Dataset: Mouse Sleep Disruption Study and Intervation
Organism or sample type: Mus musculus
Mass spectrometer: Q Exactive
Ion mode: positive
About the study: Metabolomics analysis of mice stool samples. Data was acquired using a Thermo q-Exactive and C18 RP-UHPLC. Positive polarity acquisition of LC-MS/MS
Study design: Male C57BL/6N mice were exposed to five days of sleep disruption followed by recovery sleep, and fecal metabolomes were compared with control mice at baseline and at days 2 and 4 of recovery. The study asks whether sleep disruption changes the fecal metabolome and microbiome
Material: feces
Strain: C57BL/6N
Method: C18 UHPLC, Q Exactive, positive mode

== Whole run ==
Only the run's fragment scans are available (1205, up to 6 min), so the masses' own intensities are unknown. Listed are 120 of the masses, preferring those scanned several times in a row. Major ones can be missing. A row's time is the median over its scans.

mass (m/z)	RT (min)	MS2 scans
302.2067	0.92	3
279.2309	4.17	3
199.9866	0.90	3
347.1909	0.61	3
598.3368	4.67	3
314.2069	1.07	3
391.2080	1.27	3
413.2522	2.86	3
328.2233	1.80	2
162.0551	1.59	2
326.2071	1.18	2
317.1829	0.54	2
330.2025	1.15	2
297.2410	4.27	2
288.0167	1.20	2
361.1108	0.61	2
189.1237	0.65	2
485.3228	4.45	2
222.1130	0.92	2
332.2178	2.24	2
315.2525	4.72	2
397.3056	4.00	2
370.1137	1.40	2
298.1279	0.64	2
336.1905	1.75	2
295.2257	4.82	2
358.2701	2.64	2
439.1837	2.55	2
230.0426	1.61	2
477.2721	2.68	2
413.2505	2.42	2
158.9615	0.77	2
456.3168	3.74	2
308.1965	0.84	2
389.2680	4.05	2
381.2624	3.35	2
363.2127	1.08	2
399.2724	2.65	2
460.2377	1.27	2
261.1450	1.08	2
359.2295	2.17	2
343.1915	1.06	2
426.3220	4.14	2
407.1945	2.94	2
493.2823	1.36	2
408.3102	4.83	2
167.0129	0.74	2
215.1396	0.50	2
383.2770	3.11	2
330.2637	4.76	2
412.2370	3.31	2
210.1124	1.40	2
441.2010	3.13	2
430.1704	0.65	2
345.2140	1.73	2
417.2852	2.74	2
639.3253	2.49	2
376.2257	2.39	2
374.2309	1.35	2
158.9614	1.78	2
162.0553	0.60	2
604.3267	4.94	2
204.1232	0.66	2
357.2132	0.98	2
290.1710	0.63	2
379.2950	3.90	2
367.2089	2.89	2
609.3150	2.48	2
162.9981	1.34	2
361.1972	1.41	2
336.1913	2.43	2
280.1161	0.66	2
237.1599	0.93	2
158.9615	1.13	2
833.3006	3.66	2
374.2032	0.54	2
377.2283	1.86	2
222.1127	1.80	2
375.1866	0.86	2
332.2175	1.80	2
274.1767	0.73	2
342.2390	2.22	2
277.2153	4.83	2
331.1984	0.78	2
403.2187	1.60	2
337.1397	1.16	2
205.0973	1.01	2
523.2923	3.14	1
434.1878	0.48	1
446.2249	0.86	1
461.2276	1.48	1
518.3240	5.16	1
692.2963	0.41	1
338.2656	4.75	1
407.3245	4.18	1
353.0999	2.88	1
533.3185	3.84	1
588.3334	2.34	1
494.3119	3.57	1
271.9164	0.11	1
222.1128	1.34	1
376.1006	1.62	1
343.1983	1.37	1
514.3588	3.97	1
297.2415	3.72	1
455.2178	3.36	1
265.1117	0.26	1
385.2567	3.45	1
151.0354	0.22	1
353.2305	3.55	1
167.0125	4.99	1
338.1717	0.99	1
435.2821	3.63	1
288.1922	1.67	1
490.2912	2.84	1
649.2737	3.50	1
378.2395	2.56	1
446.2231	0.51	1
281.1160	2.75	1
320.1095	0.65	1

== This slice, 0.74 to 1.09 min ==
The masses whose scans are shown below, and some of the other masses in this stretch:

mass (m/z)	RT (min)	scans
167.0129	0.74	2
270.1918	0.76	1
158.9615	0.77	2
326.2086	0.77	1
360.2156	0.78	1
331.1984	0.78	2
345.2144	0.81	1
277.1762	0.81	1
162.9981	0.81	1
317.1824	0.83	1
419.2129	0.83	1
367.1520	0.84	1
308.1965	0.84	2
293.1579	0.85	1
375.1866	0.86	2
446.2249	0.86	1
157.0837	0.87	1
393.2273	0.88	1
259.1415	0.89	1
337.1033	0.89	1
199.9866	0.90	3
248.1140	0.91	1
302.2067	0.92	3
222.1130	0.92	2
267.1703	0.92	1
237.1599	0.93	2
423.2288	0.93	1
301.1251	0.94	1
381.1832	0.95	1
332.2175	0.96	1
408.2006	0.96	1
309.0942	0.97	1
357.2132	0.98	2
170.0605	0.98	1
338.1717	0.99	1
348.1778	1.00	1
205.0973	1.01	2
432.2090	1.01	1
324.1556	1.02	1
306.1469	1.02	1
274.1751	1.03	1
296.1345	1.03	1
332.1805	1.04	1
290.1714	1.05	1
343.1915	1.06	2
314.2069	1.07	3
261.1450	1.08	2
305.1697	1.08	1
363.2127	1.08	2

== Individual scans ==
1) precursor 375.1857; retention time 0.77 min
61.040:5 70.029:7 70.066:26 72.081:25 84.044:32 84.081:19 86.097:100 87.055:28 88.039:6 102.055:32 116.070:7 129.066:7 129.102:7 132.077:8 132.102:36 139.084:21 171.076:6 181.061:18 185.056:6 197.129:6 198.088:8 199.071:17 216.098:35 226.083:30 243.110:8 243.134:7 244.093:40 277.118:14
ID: Tentatively Asn-Glu-Ile, CCC(C)C(NC(=O)C(CCC(=O)O)NC(=O)C(N)CC(N)=O)C(=O)O or a related isomer (C15H26N4O7, [M+H]+). Class: Polypeptides.
Structure candidates for C15H26N4O7 [M+H]+, most likely first: Asn-Glu-Ile, CCC(C)C(NC(=O)C(CCC(=O)O)NC(=O)C(N)CC(N)=O)C(=O)O, p=0.34; Asn-Glu-Leu, CC(C)CC(NC(=O)C(CCC(=O)O)NC(=O)C(N)CC(N)=O)C(=O)O, p=0.03; something else, p=0.63
Peak assignments: 70.029 C3H4NO+; 70.066 C4H8N+; 72.081 C4H10N+; 84.044 C4H6NO+; 84.081 C5H10N+; 86.097 C5H12N+; 87.055 C3H7N2O+; 88.039 C3H6NO2+; 102.055 C4H8NO2+; 116.070 C5H10NO2+; 129.066 C5H9N2O2+; 129.102 C6H13N2O+; 132.077 C4H10N3O2+; 132.102 C6H14NO2+; 171.076 C7H11N2O3+; 181.061 C8H9N2O3+; 185.056 C7H9N2O4+; 197.129 C10H17N2O2+; 198.088 C8H12N3O3+; 199.071 C8H11N2O4+; 216.098 C8H14N3O4+; 226.083 C9H12N3O4+; 243.134 C11H19N2O4+; 244.093 C9H14N3O5+; 277.118 C14H17N2O4+

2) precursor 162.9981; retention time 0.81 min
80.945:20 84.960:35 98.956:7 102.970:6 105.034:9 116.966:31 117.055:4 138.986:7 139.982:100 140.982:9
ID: Likely inorganic or metal-containing ion. A better scan would help confirm this.

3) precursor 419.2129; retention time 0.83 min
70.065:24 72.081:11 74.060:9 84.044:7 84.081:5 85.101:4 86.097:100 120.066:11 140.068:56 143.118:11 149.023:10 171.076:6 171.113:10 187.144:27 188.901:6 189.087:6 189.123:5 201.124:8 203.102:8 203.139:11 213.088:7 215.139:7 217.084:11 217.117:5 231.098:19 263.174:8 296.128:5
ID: Likely formula C17H30N4O8 ([M+H]+, ion C17H31N4O8+). A better scan would help confirm this.
Peak assignments: 70.065 C4H8N+; 72.081 C4H10N+; 74.060 C3H8NO+; 84.044 C4H6NO+; 84.081 C5H10N+; 85.101 C6H13+; 86.097 C5H12N+; 120.066 C4H10NO3+; 140.068 C5H8N4O+•; 143.118 C7H15N2O+; 149.023 C8H5O3+; 171.076 C7H11N2O3+; 171.113 C8H15N2O2+; 187.144 C9H19N2O2+; 189.087 C7H13N2O4+; 189.123 C8H17N2O3+; 201.124 C9H17N2O3+; 203.102 C8H15N2O4+; 203.139 C9H19N2O3+; 213.088 C9H13N2O4+; 215.139 C10H19N2O3+; 217.084 C11H11N3O2+•; 231.098 C9H15N2O5+; 263.174 C15H23N2O2+

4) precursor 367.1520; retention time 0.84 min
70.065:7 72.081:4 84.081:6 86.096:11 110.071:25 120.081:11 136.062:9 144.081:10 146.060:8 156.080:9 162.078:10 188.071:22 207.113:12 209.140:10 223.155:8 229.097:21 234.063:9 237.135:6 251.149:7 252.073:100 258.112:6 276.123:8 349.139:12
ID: Tentatively 1-beta-D-Glucopyranosyl-L-tryptophan, NC(Cc1cn(C2OC(CO)C(O)C(O)C2O)c2ccccc12)C(=O)O or a related isomer (C17H22N2O7, [M+H]+).
Structure candidates for C17H22N2O7 [M+H]+, most likely first: 1-beta-D-Glucopyranosyl-L-tryptophan, NC(Cc1cn(C2OC(CO)C(O)C(O)C2O)c2ccccc12)C(=O)O, p=0.16; Tryptophan 2-C-mannoside, NC(Cc1c(C2OC(CO)C(O)C(O)C2O)[nH]c2ccccc12)C(=O)O, p=0.11; something else, p=0.73
Peak assignments: 70.065 C4H8N+; 72.081 C4H10N+; 84.081 C5H10N+; 86.096 C5H12N+; 120.081 C8H10N+; 144.081 C10H10N+; 146.060 C9H8NO+; 156.080 C11H10N+; 188.071 C11H10NO2+; 207.113 C11H15N2O2+; 209.140 C12H19NO2+•; 229.097 C13H13N2O2+; 252.073 C11H12N2O5+•; 258.112 C15H16NO3+; 276.123 C15H18NO4+ (C2H5NO3 lost); 349.139 C17H21N2O6+ (H2O lost)

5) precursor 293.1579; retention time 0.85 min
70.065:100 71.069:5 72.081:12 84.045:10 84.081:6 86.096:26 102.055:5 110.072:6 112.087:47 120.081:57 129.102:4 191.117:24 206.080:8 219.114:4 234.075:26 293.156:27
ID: Low-mass fragments fit 120.081 C8H10N+, 86.096 C5H12N+, 84.081 C5H10N+, 84.045 C4H6NO+, 72.081 C4H10N+, 70.065 C4H8N+.

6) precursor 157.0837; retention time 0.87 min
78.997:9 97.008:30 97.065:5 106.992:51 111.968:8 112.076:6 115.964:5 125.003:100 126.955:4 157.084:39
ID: Best ion formula, uncertain: C6H14NaO3+. A better scan would help confirm this. Much of the strong signal is not assigned to this ion.

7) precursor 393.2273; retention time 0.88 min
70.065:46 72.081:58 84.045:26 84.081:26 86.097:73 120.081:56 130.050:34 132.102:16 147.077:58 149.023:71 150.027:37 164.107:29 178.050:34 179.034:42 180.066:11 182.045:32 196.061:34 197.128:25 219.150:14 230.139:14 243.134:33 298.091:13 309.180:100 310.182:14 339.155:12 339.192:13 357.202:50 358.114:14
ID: Low-mass fragments fit 132.102 C6H14NO2+, 130.050 C5H8NO3+, 120.081 C8H10N+, 86.097 C5H12N+, 84.081 C5H10N+, 84.045 C4H6NO+, 72.081 C4H10N+, 70.065 C4H8N+.

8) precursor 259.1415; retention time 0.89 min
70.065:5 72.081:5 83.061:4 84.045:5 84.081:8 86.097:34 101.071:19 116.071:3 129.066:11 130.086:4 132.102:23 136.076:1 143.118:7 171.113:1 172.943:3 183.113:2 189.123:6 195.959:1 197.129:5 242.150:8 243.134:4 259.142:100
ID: Likely formula C13H20N2O2 ([M+Na]+, ion C13H20N2NaO2+). Another ion of the same compound would help confirm this.
Peak assignments: 70.065 C4H8N+; 72.081 C4H10N+; 83.061 C4H7N2+; 84.045 C4H6NO+; 84.081 C5H10N+; 86.097 C5H12N+; 101.071 C4H9N2O+; 116.071 C5H10NO2+; 129.066 C5H9N2O2+; 130.086 C6H12NO2+; 132.102 C6H14NO2+; 136.076 C8H10NO+; 143.118 C7H15N2O+; 171.113 C8H15N2O2+ (C5H5Na lost); 183.113 C9H15N2O2+ (C4H5Na lost); 259.142 precursor

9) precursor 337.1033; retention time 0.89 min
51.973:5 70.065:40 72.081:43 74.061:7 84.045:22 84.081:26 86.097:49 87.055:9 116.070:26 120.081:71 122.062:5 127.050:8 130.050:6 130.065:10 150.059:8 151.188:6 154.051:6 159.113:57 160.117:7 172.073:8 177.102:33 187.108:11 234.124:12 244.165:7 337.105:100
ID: Low-mass fragments fit 130.065 C9H8N+, 130.050 C5H8NO3+, 127.050 C5H7N2O2+, 120.081 C8H10N+, 116.070 C5H10NO2+, 87.055 C3H7N2O+, 86.097 C5H12N+, 84.081 C5H10N+, 84.045 C4H6NO+, 74.061 C3H8NO+, 72.081 C4H10N+, 70.065 C4H8N+. Ranked ion formulas (unconfirmed): C15H17N2O7+ 0.21.

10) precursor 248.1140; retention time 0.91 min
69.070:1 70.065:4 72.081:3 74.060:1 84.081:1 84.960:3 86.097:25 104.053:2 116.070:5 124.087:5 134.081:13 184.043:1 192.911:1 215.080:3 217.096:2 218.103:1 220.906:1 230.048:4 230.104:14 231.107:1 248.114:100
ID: Likely formula C11H13N5O2 ([M+H]+, ion C11H14N5O2+).

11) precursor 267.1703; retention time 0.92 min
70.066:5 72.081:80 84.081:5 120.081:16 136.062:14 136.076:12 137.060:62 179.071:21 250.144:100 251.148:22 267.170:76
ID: [M+H]+ of C14H22N2O3, probably COc1cc(CCC(=O)NCCCCN)ccc1O. Class: Phenols.
Structure candidates for C14H22N2O3 [M+H]+, most likely first: COc1cc(CCC(=O)NCCCCN)ccc1O, p=0.74; something else, p=0.26
Peak assignments: 70.066 C4H8N+; 72.081 C4H10N+; 84.081 C5H10N+; 120.081 C8H10N+; 136.076 C8H10NO+; 137.060 C8H9O2+; 179.071 C10H11O3+ (C4H12N2 lost); 250.144 C14H20NO3+ (NH3 lost); 267.170 precursor

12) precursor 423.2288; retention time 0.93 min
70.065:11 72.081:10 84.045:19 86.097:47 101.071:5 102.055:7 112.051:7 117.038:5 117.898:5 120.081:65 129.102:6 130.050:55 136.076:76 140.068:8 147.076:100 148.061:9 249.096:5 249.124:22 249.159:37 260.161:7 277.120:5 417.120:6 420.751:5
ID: Low-mass fragments fit 130.050 C5H8NO3+, 120.081 C8H10N+, 102.055 C4H8NO2+, 101.071 C4H9N2O+, 86.097 C5H12N+, 84.045 C4H6NO+, 72.081 C4H10N+, 70.065 C4H8N+.

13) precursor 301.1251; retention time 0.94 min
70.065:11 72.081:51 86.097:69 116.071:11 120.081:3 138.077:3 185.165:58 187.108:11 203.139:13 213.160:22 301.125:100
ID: Low-mass fragments fit 86.097 C5H12N+, 72.081 C4H10N+, 70.065 C4H8N+.

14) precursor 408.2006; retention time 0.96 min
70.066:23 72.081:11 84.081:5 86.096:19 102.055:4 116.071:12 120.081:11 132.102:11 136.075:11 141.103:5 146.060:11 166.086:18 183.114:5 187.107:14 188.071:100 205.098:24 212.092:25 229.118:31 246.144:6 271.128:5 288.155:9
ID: Low-mass fragments fit 132.102 C6H14NO2+, 120.081 C8H10N+, 116.071 C5H10NO2+, 86.096 C5H12N+, 72.081 C4H10N+, 70.066 C4H8N+.

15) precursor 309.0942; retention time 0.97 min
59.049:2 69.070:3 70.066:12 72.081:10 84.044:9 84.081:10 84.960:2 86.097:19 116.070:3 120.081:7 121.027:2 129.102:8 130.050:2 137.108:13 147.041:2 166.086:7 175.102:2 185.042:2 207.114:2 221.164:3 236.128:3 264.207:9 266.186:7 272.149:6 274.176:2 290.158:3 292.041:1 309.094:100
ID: Low-mass fragments fit 130.050 C5H8NO3+, 120.081 C8H10N+, 116.070 C5H10NO2+, 86.097 C5H12N+, 84.081 C5H10N+, 84.044 C4H6NO+, 72.081 C4H10N+, 70.066 C4H8N+, 69.070 C5H9+, 59.049 C3H7O+.

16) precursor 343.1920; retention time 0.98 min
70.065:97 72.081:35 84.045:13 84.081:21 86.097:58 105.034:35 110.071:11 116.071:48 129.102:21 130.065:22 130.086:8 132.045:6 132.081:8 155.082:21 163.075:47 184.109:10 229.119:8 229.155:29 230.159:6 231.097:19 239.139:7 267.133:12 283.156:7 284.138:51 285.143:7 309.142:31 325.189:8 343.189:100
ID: Low-mass fragments fit 132.081 C9H10N+, 130.065 C9H8N+, 116.071 C5H10NO2+, 86.097 C5H12N+, 84.081 C5H10N+, 84.045 C4H6NO+, 72.081 C4H10N+, 70.065 C4H8N+.

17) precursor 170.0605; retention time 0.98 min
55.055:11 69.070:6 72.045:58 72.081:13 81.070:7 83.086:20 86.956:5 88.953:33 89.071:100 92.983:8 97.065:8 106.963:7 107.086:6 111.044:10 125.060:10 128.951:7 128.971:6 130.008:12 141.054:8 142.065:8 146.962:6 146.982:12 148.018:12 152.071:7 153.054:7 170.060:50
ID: Best ion formula, uncertain: C11H8NO+. May be an in-source fragment. Much of the strong signal is not assigned to this ion.

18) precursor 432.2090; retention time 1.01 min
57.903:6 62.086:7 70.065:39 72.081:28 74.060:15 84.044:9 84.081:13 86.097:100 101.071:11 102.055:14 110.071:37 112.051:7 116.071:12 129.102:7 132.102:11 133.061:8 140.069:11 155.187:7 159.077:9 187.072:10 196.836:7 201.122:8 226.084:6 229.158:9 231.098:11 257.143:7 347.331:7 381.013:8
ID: Low-mass fragments fit 132.102 C6H14NO2+, 116.071 C5H10NO2+, 102.055 C4H8NO2+, 101.071 C4H9N2O+, 86.097 C5H12N+, 84.081 C5H10N+, 84.044 C4H6NO+, 74.060 C3H8NO+, 72.081 C4H10N+, 70.065 C4H8N+.

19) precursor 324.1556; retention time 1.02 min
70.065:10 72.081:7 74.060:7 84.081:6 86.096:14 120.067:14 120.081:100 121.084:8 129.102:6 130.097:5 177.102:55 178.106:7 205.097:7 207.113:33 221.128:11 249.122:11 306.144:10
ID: Tentatively Gly-Phe-Thr, CC(O)C(NC(=O)C(Cc1ccccc1)NC(=O)CN)C(=O)O or a related isomer (C15H21N3O5, [M+H]+).
Peak assignments: 70.065 C4H8N+; 72.081 C4H10N+; 74.060 C3H8NO+; 84.081 C5H10N+; 86.096 C5H12N+; 120.081 C8H10N+; 129.102 C6H13N2O+; 130.097 C5H12N3O+; 177.102 C10H13N2O+; 205.097 C11H13N2O2+; 207.113 C11H15N2O2+; 221.128 C12H17N2O2+; 249.122 C13H17N2O3+ (C2H5NO2 lost); 306.144 C15H20N3O4+ (H2O lost)

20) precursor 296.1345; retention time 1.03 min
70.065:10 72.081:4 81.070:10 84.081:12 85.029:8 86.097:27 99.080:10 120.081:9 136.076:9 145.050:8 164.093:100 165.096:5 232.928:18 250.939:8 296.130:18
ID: Likely formula C12H17N5O4 ([M+H]+, ion C12H18N5O4+).
Structure candidates for C12H17N5O4 [M+H]+, most likely first: N6,N6-Dimethyladenosine, CN(C)c1ncnc2c1ncn2C1OC(CO)C(O)C1O, p=0.21; n6-ethyladenosine, CCNc1ncnc2c1ncn2C1OC(CO)C(O)C1O, p=0.04; something else, p=0.75
Peak assignments: 70.065 C4H8N+; 72.081 C4H10N+; 81.070 C6H9+; 84.081 C5H10N+; 85.029 C4H5O2+; 86.097 C5H12N+; 99.080 C6H11O+; 120.081 C8H10N+; 136.076 C8H10NO+; 164.093 C7H10N5+

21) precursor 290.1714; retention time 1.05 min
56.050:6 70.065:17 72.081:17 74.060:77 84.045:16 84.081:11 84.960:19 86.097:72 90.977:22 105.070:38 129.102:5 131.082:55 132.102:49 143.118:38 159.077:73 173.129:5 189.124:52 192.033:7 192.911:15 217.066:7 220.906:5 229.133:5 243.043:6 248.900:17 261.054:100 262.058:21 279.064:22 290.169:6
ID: Likely formula C12H23N3O5 ([M+H]+, ion C12H24N3O5+).
Peak assignments: 56.050 C3H6N+; 70.065 C4H8N+; 72.081 C4H10N+; 74.060 C3H8NO+; 84.045 C4H6NO+; 84.081 C5H10N+; 86.097 C5H12N+; 105.070 C8H9+; 129.102 C6H13N2O+; 131.082 C5H11N2O2+; 132.102 C6H14NO2+; 143.118 C7H15N2O+; 159.077 C6H11N2O3+; 173.129 C8H17N2O2+; 189.124 C8H17N2O3+; 290.169 precursor

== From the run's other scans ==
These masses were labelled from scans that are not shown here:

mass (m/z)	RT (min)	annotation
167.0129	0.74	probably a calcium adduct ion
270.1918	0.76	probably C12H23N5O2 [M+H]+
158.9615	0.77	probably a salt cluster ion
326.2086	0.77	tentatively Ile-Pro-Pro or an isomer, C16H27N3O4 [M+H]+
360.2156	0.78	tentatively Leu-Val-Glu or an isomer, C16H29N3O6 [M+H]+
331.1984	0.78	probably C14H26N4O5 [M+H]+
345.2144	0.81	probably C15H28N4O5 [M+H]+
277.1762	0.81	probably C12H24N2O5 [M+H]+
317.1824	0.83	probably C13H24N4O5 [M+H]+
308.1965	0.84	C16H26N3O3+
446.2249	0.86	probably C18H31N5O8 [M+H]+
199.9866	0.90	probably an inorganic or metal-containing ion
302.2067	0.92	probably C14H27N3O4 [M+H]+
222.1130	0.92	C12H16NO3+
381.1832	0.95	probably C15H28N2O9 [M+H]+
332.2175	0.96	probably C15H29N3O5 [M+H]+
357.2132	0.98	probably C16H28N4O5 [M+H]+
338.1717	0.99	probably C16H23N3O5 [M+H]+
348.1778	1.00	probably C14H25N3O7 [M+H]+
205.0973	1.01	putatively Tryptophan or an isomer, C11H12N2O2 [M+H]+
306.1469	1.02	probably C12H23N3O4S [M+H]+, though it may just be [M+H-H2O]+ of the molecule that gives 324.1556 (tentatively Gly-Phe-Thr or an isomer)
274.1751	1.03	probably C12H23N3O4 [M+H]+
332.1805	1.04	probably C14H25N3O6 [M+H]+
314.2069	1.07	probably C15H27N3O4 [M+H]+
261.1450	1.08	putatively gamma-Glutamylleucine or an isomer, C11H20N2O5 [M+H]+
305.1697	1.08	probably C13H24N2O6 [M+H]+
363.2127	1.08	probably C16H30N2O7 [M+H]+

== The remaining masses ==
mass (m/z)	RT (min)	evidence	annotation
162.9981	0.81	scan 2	probably an inorganic or metal-containing ion
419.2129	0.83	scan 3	probably C17H30N4O8 [M+H]+
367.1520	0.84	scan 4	tentatively 1-beta-D-Glucopyranosyl-L-tryptophan or an isomer, C17H22N2O7 [M+H]+
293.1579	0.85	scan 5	no label
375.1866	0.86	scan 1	tentatively Asn-Glu-Ile or an isomer, C15H26N4O7 [M+H]+
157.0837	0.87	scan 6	tentatively C6H14NaO3+ (the spectrum may be mixed)
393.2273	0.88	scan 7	no label
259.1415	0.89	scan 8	probably C13H20N2O2 [M+Na]+
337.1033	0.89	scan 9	no label
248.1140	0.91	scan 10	probably C11H13N5O2 [M+H]+
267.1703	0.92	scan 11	likely COc1cc(CCC(=O)NCCCCN)ccc1O, C14H22N2O3 [M+H]+
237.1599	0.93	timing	probably [M+H]+ of the molecule that gives 259.1415 (C13H20N2O2)
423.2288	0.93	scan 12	no label
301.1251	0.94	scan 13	no label
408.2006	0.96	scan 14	no label
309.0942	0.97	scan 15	no label
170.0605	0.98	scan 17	tentatively C11H8NO+ (the spectrum may be mixed)
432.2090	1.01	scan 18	no label
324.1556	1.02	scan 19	tentatively Gly-Phe-Thr or an isomer, C15H21N3O5 [M+H]+
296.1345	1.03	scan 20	probably C12H17N5O4 [M+H]+
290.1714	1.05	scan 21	probably C12H23N3O5 [M+H]+
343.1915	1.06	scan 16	no label

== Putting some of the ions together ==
- At 0.89 min, 2 masses probably come from one molecule, C13H20N2O2: 259.1415 [M+Na]+ and 237.1599 [M+H]+.